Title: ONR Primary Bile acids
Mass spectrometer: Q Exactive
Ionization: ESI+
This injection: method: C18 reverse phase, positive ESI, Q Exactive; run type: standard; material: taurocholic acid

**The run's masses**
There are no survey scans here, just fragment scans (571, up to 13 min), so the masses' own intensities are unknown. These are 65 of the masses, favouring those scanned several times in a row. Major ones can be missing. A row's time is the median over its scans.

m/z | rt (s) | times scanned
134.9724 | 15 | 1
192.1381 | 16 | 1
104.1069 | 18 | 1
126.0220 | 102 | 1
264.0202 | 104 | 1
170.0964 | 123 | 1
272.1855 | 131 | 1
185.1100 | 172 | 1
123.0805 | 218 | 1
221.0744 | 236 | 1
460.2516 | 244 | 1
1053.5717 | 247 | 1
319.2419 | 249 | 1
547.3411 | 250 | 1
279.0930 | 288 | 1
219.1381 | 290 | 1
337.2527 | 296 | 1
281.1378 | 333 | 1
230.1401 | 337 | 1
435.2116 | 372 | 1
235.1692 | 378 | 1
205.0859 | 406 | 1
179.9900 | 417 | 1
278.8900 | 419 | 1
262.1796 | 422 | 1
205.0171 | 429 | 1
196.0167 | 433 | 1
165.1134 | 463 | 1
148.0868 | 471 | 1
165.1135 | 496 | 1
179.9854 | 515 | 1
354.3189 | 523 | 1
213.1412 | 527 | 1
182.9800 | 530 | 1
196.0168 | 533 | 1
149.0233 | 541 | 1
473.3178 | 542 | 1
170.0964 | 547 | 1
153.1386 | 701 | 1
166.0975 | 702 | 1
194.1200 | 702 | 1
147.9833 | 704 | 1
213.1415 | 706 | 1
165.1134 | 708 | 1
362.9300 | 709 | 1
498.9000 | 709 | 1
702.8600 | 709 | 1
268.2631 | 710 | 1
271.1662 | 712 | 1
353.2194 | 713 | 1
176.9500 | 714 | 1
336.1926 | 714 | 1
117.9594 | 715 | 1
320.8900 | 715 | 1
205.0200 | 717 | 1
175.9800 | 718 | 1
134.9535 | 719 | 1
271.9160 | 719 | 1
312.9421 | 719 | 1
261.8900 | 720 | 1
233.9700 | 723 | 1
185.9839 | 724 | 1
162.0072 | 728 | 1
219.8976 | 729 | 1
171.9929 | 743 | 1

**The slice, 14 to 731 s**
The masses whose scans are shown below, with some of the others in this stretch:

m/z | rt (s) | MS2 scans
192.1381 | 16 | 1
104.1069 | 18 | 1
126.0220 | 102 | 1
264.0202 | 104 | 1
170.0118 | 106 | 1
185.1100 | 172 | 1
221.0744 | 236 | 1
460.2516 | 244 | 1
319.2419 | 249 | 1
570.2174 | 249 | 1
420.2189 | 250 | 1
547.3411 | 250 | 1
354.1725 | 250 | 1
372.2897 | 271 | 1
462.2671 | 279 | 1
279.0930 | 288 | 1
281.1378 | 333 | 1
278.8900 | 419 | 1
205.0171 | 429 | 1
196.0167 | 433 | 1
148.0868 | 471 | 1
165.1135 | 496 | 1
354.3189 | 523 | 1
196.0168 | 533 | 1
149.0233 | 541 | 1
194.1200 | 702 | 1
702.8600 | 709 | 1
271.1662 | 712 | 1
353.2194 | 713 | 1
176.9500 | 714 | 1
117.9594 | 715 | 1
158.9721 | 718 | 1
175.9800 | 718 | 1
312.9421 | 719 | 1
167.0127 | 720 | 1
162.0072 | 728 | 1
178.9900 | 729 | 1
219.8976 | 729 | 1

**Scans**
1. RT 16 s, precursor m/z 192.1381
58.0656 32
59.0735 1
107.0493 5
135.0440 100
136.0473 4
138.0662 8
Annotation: Best ion formula, uncertain: C12H18NO+. This spectrum alone may not be enough to confirm it. Some main peaks are unassigned, so the spectrum may be mixed.

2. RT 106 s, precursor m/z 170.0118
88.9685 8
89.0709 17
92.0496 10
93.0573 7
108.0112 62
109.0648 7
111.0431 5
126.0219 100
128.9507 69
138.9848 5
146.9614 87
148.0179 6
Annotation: Tentatively 2-(carboxyamino)ethanesulfonic acid, O=C(O)NCCS(=O)(=O)O (C3H7NO5S, [M+H]+).

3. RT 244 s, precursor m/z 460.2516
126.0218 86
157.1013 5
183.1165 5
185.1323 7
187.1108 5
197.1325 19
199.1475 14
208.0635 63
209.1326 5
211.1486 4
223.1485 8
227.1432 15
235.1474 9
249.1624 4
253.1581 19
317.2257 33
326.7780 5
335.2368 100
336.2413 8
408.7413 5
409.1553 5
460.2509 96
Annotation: Best ion formula, uncertain: C26H38NO4S+. Estimated probability 0.52.
Assigned peaks:
  126.0218 C2H8NO3S+
  157.1013 C12H13+
  183.1165 C14H15+
  185.1323 C14H17+
  187.1108 C13H15O+
  197.1325 C15H17+
  199.1475 C15H19+
  208.0635 C7H14NO4S+
  209.1326 C16H17+
  211.1486 C16H19+
  223.1485 C17H19+
  227.1432 C16H19O+
  235.1474 C18H19+
  253.1581 C18H21O+
  317.2257 C24H29+
  335.2368 C24H31O+
  460.2509 precursor
Candidates for C26H41NO6S [M+H-2H2O]+, with the chance of each:
  CC(CCC(=O)NCCS(=O)(=O)O)C1CCC2C3C(=O)CC4CC(O)CCC4(C)C3C=CC12C (in silico) 0.12
  none of these 0.88

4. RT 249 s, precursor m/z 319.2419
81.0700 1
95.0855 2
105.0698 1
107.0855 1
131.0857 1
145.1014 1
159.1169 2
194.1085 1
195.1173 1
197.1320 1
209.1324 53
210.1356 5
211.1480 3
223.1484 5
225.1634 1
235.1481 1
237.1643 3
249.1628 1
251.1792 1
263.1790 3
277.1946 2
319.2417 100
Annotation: Best ion formula, uncertain: C24H31+. Estimated probability 0.69.
Assigned peaks:
  209.1324 C16H17+
  211.1480 C16H19+
  223.1484 C17H19+
  237.1643 C18H21+
  263.1790 C20H23+
  277.1946 C21H25+
  319.2417 precursor

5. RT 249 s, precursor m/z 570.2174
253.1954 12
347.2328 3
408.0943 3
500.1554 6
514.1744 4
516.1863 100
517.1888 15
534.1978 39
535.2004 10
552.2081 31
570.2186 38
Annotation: Mass differences fit H2O to 552.2081, 2 H2O to 534.1978, 3 H2O to 516.1863. No formula scored well. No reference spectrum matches.

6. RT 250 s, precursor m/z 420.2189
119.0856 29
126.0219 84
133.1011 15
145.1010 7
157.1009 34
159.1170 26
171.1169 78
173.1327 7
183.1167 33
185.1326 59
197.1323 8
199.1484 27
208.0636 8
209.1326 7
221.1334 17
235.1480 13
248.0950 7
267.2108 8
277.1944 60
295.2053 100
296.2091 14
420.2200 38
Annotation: Candidate ion formulas, none certain: C23H34NO4S+ 0.30. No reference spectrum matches.

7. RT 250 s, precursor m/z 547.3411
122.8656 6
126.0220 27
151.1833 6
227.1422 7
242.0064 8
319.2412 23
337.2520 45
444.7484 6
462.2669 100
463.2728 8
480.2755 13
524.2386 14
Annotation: Best ion formula, uncertain: C27H51N2O7S+. Estimated probability 0.86.
Assigned peaks:
  126.0220 C2H8NO3S+
  227.1422 C16H19O+
  462.2669 C26H40NO4S+

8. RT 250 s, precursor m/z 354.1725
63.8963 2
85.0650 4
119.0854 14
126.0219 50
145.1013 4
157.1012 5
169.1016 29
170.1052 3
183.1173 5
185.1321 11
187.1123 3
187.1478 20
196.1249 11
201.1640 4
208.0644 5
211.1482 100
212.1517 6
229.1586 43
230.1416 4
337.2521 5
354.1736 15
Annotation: Candidate ion formulas, none certain: C18H28NO4S+ 0.32. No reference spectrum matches.

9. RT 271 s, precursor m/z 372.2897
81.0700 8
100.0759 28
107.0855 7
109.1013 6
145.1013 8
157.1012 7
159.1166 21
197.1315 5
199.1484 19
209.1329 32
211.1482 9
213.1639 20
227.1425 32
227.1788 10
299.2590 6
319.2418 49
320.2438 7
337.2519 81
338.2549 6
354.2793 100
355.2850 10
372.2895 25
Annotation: [M+H-2H2O]+ of C24H41NO4; a weak lead is CC(CCC(N)=O)C1CCC2C3C(O)CC4CC(O)CCC4(C)C3CC(O)C12C or something close to it. Estimated probability 0.52. Likely class: Steroids and steroid derivatives.
Assigned peaks:
  81.0700 C6H9+
  100.0759 C5H10NO+
  107.0855 C8H11+
  109.1013 C8H13+
  145.1013 C11H13+
  157.1012 C12H13+
  159.1166 C12H15+
  199.1484 C15H19+
  211.1482 C16H19+
  213.1639 C16H21+
  227.1425 C16H19O+
  227.1788 C17H23+
  319.2418 C24H31+
  337.2519 C24H33O+
  354.2793 C24H36NO+
  372.2895 precursor
Candidates for C24H41NO4 [M+H-2H2O]+, with the chance of each:
  CC(CCC(N)=O)C1CCC2C3C(O)CC4CC(O)CCC4(C)C3CC(O)C12C 0.38
  none of these 0.62

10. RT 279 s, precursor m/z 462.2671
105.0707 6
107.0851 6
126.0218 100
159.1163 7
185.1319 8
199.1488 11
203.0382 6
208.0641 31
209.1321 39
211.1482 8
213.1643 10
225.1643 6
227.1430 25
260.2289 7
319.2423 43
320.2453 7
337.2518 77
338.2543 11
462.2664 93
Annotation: Best ion formula, uncertain: C26H40NO4S+. Estimated probability 0.64.
Assigned peaks:
  105.0707 C8H9+
  107.0851 C8H11+
  126.0218 C2H8NO3S+
  159.1163 C12H15+
  185.1319 C14H17+
  199.1488 C15H19+
  203.0382 C8H11O4S+
  208.0641 C7H14NO4S+
  209.1321 C16H17+
  211.1482 C16H19+
  213.1643 C16H21+
  225.1643 C17H21+
  227.1430 C16H19O+
  319.2423 C24H31+
  337.2518 C24H33O+
  462.2664 precursor

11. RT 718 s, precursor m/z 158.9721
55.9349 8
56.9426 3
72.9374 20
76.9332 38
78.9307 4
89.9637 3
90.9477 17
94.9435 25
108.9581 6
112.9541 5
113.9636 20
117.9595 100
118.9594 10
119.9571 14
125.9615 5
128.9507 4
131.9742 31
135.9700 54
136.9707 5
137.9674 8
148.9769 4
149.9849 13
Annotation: Likely inorganic or metal-containing ion. Estimated probability 0.80.

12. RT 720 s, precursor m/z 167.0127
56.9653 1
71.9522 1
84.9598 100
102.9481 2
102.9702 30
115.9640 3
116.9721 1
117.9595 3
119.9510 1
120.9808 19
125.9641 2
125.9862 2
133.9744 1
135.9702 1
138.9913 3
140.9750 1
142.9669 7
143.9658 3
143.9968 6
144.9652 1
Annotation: Likely inorganic or metal-containing ion. Estimated probability 0.80.

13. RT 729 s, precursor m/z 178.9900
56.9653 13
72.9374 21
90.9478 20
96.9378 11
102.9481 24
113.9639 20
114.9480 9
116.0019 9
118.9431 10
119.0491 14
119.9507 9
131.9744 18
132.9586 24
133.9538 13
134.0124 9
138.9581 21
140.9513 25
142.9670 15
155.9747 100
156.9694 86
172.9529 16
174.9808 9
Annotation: Likely inorganic or metal-containing ion. Estimated probability 0.80.

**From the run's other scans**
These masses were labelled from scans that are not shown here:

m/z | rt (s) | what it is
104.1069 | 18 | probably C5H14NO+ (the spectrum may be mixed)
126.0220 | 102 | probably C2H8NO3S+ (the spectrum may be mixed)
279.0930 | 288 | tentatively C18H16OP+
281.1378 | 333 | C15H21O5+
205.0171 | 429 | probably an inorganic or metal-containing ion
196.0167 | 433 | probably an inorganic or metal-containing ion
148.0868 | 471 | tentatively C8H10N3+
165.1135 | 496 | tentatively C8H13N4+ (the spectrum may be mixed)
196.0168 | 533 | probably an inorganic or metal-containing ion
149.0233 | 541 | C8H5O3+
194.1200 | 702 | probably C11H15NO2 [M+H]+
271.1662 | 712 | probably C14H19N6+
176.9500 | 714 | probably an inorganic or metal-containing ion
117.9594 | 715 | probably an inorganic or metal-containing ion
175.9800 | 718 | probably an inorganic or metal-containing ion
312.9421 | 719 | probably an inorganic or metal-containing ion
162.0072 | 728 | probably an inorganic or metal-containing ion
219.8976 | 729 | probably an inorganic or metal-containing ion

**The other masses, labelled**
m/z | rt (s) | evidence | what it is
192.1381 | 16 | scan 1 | tentatively C12H18NO+ (the spectrum may be mixed)
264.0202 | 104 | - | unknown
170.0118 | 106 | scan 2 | tentatively 2-(carboxyamino)ethanesulfonic acid, C3H7NO5S [M+H]+
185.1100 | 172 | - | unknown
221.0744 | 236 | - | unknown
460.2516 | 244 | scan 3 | tentatively C26H38NO4S+
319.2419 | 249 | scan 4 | tentatively C24H31+
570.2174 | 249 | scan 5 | unknown
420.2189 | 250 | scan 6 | unknown
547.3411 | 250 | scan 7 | tentatively C27H51N2O7S+
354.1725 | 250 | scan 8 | unknown
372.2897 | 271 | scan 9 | tentatively CC(CCC(N)=O)C1CCC2C3C(O)CC4CC(O)CCC4(C)C3CC(O)C12C or an isomer, C24H41NO4 [M+H-2H2O]+
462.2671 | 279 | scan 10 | tentatively C26H40NO4S+
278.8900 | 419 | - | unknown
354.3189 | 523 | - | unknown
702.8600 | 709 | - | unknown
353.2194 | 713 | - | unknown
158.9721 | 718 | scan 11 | probably an inorganic or metal-containing ion
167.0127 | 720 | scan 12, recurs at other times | probably an inorganic or metal-containing ion (perhaps background, or a peak's tail)
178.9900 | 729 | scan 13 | probably an inorganic or metal-containing ion